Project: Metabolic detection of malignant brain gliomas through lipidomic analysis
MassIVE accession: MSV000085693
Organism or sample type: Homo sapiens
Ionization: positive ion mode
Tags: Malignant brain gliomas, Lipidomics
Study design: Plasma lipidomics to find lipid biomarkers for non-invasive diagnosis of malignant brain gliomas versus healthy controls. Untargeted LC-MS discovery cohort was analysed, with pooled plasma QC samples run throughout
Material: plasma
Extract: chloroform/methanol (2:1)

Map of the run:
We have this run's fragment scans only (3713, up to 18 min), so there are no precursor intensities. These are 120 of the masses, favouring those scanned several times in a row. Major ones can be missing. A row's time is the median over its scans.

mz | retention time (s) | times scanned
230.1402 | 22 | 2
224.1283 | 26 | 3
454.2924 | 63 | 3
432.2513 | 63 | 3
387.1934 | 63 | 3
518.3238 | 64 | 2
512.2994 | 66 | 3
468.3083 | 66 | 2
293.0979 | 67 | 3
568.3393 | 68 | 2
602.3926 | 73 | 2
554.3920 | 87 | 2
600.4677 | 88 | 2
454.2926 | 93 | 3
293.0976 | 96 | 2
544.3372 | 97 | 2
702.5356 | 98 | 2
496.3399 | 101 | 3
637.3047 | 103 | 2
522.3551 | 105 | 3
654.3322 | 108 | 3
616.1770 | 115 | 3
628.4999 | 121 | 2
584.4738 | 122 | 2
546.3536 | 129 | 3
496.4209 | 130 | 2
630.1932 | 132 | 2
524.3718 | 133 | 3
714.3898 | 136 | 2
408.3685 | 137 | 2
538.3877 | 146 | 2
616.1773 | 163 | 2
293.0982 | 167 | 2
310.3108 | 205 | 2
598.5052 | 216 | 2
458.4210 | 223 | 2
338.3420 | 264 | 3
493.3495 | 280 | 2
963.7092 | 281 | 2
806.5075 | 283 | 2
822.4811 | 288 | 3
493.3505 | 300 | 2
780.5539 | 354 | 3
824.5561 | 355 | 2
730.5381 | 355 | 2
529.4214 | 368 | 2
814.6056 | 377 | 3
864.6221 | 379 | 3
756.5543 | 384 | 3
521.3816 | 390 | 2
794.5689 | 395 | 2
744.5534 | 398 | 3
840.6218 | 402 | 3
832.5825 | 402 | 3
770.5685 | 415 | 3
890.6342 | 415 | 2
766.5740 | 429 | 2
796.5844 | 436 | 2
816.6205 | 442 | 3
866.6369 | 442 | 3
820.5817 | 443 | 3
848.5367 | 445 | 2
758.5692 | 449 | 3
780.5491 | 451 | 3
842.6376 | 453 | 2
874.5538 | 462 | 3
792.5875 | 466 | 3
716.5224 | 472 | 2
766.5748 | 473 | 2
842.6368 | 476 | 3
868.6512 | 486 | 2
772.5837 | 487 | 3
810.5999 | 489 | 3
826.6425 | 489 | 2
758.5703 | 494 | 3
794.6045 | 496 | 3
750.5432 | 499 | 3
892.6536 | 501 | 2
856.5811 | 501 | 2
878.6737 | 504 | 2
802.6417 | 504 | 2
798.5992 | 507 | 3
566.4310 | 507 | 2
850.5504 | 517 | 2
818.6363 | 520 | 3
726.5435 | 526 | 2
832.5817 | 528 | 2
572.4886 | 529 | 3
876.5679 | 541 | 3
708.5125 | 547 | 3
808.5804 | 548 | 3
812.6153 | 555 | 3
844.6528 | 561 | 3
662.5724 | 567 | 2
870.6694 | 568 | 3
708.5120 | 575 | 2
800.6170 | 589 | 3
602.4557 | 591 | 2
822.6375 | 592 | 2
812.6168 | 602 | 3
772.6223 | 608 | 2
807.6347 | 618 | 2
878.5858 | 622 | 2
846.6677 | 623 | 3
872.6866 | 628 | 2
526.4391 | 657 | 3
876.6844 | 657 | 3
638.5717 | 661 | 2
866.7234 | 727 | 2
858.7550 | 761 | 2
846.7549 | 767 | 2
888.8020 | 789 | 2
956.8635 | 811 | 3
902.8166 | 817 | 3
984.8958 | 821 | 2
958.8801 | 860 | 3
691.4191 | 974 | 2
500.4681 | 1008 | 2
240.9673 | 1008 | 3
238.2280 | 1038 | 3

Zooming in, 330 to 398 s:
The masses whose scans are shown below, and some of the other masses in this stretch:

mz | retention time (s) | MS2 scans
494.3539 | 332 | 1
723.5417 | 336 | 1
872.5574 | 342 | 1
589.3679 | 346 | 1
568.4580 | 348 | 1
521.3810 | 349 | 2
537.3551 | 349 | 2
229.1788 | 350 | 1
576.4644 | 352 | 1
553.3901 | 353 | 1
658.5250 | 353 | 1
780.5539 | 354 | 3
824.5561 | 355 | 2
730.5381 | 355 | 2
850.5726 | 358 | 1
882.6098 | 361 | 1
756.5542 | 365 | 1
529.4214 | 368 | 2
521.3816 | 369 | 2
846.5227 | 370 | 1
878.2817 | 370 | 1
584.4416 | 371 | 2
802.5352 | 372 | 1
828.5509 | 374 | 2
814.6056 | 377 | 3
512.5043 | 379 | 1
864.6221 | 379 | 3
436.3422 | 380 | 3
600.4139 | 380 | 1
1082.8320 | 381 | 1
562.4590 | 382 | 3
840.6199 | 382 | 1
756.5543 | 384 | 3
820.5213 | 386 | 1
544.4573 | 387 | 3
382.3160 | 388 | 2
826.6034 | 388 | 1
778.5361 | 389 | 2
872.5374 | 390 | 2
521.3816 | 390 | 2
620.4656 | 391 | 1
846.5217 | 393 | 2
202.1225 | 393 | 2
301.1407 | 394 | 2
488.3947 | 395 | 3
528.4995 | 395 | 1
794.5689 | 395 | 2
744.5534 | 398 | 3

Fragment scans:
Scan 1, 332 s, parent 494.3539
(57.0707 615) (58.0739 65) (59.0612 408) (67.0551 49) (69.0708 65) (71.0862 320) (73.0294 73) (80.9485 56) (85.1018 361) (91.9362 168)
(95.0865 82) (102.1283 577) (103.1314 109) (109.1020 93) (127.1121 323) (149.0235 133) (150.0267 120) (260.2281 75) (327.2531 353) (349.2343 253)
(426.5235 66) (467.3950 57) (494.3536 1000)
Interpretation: Best ion formula, uncertain: C27H50NaO6+.

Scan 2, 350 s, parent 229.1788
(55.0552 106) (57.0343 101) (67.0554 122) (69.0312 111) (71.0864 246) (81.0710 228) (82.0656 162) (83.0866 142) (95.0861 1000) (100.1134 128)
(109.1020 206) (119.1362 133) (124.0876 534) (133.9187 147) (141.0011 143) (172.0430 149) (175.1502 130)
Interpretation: Small ions: 109.1020 C8H13+, 95.0861 C7H11+, 71.0864 C5H11+, 57.0343 C3H5O+, 55.0552 C4H7+. No formula scored well. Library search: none.

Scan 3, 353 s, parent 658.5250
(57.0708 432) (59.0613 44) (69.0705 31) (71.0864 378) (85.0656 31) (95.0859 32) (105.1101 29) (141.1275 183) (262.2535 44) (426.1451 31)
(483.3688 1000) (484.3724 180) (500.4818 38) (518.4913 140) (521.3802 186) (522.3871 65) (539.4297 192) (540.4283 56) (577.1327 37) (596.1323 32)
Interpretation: Fragments: 483.3688 C28H51O6+, 141.1275 C9H17O+, 71.0864 C5H11+, 57.0708 C4H9+. Likely formula C37H68O8 ([M+NH4]+, ion C37H72NO8+).
Ranked candidates for C37H68O8 [M+NH4]+:
0.11 CCCCC(CC)C(=O)OCC(COC(=O)C(CC)CCCC)(COC(=O)C(CC)CCCC)COC(=O)C(CC)CCCC
0.10 [2,2-bis(heptanoyloxymethyl)-3-nonanoyloxypropyl] nonanoate, CCCCCCCCC(=O)OCC(COC(=O)CCCCCC)(COC(=O)CCCCCC)COC(=O)CCCCCCCC
0.06 CCCCCCCCC(=O)OCC(COC(=O)CCCC)(COC(=O)CCCCCCCC)COC(=O)CCCCCCCC (in silico)
0.73 other

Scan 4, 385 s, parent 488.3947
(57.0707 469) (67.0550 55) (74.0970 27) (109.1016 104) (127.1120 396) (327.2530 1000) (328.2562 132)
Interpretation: Fragment formulas: 327.2530 C19H35O4+, 127.1120 C8H15O+, 109.1016 C8H13+, 57.0707 C4H9+. Best ion formula, uncertain: C27H54NO6+.

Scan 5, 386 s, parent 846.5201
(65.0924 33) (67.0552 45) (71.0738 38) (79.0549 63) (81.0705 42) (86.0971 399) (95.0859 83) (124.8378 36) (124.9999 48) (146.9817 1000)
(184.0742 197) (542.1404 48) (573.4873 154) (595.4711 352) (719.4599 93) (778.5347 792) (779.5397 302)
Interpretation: Small ions: 95.0859 C7H11+, 86.0971 C5H12N+, 79.0549 C6H7+. No formula scored well. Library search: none.

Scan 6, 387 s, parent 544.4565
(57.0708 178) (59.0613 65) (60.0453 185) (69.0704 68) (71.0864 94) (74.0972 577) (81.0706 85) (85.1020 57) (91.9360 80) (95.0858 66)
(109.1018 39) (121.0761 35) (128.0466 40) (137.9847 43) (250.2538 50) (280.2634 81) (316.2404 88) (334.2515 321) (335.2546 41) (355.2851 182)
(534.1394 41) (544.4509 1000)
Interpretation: Candidate ion formulas, none certain: C31H62NO6+, score 0.63. If C31H62NO6+: fragments: 355.2851 C21H39O4+, 71.0864 C5H11+, 57.0708 C4H9+. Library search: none.

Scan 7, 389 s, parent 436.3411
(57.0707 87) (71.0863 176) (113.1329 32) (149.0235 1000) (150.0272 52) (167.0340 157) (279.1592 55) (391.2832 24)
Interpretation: Assigned ions: 167.0340 C8H7O4+, 149.0235 C8H5O3+, 71.0863 C5H11+, 57.0707 C4H9+. Likely formula C26H42O4 ([M+NH4]+, ion C26H46NO4+). Class: Benzene and substituted derivatives.
Ranked candidates for C26H42O4 [M+NH4]+:
0.11 Dinonyl phthalate, CCCCCCCCCOC(=O)c1ccccc1C(=O)OCCCCCCCCC
0.05 Octyl decyl phthalate, CCCCCCCCCCOC(=O)c1ccccc1C(=O)OCCCCCCCC
0.04 1-O-heptyl 2-O-undecyl benzene-1,2-dicarboxylate, CCCCCCCCCCCOC(=O)c1ccccc1C(=O)OCCCCCCC
0.03 bis(2-ethylheptyl) benzene-1,2-dicarboxylate, CCCCCC(CC)COC(=O)c1ccccc1C(=O)OCC(CC)CCCCC
0.77 other

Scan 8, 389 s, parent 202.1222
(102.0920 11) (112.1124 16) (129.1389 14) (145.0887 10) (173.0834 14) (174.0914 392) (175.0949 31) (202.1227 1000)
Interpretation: Mass differences fit C2H4 to 174.0914. Likely formula C13H15NO ([M+H]+, ion C13H16NO+).
Ranked candidates for C13H15NO [M+H]+:
0.42 6-ethoxy-2,4-dimethylquinoline, CCOc1ccc2nc(C)cc(C)c2c1
0.03 6-ethoxy-2,3-dimethylquinoline, CCOc1ccc2nc(C)c(C)cc2c1
0.55 other

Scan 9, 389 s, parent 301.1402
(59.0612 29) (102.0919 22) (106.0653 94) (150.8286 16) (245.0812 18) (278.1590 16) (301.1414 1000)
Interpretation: Best ion formula, uncertain: C16H22NaO4+. Possibly formed in the source.

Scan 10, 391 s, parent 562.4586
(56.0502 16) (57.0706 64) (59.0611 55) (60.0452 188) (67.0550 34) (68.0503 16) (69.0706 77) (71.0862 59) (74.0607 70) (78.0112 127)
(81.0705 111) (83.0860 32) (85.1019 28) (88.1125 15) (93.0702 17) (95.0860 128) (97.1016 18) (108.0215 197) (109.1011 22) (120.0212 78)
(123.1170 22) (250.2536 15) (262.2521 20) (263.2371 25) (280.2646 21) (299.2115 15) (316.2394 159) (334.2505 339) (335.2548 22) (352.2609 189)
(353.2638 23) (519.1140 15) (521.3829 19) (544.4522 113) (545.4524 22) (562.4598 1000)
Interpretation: Small ions: 95.0860 C7H11+, 81.0705 C6H9+, 74.0607 C3H8NO+, 69.0706 C5H9+, 60.0452 C2H6NO+. Candidate ion formulas, none certain: C33H60N3O4+, score 0.27; C31H65NO5P+, score 0.09. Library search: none.

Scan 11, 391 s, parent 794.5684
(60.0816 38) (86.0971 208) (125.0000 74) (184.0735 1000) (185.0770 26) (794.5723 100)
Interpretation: Peaks explained: 184.0735 C5H15NO4P+, 125.0000 C2H6O4P+, 86.0971 C5H12N+. Best ion formula, uncertain: C45H81NO8P+.

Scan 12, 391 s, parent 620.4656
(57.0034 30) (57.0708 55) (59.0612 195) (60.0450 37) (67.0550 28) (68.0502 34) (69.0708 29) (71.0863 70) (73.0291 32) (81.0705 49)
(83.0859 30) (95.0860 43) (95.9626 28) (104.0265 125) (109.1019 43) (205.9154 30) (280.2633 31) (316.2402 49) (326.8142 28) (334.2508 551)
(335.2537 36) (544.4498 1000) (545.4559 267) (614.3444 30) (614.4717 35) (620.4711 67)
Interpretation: Small ions: 71.0863 C5H11+, 59.0612 C2H7N2+, 57.0708 C4H9+. No formula scored well. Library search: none.

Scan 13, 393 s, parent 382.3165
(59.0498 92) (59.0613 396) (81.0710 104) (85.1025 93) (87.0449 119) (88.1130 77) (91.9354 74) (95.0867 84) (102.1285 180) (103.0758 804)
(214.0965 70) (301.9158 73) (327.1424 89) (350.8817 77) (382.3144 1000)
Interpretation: Small ions: 103.0758 C5H11O2+, 102.1285 C6H16N+, 87.0449 C4H7O2+, 81.0710 C6H9+, 59.0613 C2H7N2+. No formula scored well. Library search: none.

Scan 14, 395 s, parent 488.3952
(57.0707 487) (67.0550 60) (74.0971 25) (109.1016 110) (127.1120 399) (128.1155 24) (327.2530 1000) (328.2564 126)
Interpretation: Fragment formulas: 327.2530 C19H35O4+, 127.1120 C8H15O+, 109.1016 C8H13+, 57.0707 C4H9+. Best ion formula, uncertain: C27H54NO6+.

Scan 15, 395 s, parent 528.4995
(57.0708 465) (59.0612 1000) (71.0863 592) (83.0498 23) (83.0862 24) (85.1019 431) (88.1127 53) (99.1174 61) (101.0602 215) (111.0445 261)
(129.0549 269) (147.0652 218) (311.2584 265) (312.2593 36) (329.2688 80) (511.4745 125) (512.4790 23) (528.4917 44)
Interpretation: Mass differences fit NH3 to 511.4745. Fragments: 147.0652 C6H11O4+, 129.0549 C6H9O3+, 111.0445 C6H7O2+, 85.1019 C6H13+, 71.0863 C5H11+, 57.0708 C4H9+. Likely formula C32H62O4 ([M+NH4]+, ion C32H66NO4+).
Ranked candidates for C32H62O4 [M+NH4]+:
0.16 bis(11-methyldodecyl) hexanedioate, CC(C)CCCCCCCCCCOC(=O)CCCCC(=O)OCCCCCCCCCCC(C)C
0.12 ditridecyl hexanedioate, CCCCCCCCCCCCCOC(=O)CCCCC(=O)OCCCCCCCCCCCCC
0.72 other

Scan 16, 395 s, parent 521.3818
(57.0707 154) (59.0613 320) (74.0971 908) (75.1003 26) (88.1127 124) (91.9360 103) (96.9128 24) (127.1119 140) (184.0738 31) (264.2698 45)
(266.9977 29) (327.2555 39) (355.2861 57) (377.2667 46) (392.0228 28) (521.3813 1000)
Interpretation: Best ion formula, uncertain: C29H54NaO6+. A better scan would help confirm this. Much of the strong signal is not assigned to this ion.

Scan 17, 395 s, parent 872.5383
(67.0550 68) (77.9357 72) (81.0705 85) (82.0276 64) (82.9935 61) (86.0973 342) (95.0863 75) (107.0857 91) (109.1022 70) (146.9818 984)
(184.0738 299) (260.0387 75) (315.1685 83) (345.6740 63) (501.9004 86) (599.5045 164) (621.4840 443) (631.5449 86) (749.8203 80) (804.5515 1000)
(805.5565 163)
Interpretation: Best ion formula, uncertain: C47H80NNaO10P+. This ion alone may not settle the call.

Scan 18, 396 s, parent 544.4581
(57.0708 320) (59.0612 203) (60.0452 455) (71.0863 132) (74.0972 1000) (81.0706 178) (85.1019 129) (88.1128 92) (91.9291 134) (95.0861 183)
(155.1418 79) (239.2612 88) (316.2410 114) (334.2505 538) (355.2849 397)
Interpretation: Small ions: 95.0861 C7H11+, 74.0972 C4H12N+, 60.0452 C2H6NO+, 59.0612 C2H7N2+, 57.0708 C4H9+. No formula scored well. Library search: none.

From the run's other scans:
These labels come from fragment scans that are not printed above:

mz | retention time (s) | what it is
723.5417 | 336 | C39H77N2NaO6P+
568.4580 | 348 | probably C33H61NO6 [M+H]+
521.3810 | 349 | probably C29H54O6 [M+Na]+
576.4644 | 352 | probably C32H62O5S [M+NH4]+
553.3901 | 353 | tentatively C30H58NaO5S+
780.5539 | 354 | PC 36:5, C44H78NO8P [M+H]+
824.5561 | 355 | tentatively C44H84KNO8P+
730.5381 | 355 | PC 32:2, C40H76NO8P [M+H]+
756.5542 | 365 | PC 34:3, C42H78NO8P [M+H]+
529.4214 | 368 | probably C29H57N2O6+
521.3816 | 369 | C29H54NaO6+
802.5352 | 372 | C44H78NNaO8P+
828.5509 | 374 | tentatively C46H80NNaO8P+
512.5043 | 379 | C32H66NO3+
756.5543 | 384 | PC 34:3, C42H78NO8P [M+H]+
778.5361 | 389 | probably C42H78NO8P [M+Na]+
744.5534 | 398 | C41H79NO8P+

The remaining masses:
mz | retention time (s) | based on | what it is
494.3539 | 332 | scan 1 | perhaps an isotope peak of C27H50NaO6+
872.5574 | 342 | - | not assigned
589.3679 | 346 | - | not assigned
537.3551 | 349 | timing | probably [M+K]+ of the molecule that gives 521.3810 (C29H54O6)
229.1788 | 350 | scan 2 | not assigned
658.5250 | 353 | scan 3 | probably C37H68O8 [M+NH4]+
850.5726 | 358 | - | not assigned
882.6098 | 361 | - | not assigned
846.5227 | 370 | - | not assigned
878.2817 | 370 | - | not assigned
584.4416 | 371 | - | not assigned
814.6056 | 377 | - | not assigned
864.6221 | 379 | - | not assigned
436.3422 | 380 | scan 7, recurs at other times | probably C26H42O4 [M+NH4]+ (perhaps background, or a peak's tail)
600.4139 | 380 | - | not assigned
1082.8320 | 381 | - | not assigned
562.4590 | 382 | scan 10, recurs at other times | not assigned (perhaps background, or a peak's tail)
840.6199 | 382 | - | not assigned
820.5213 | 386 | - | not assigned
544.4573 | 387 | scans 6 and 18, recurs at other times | not assigned (perhaps background, or a peak's tail)
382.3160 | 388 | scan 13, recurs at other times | not assigned (perhaps background, or a peak's tail)
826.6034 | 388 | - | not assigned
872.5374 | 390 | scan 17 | tentatively C47H80NNaO10P+
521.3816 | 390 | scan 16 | tentatively C29H54NaO6+ (the spectrum may be mixed)
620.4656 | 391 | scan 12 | not assigned
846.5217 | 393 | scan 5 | not assigned
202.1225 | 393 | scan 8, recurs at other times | probably C13H15NO [M+H]+ (perhaps background, or a peak's tail)
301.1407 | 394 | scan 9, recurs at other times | tentatively C16H22NaO4+ (perhaps background, or a peak's tail)
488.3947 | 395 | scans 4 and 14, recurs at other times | tentatively C27H54NO6+ (perhaps background, or a peak's tail)
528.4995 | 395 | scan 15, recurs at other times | probably C32H62O4 [M+NH4]+ (perhaps background, or a peak's tail)
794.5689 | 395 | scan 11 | tentatively C45H81NO8P+

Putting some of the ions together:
- At 349 s, 2 masses probably come from one molecule, C29H54O6: 521.3810 [M+Na]+ and 537.3551 [M+K]+.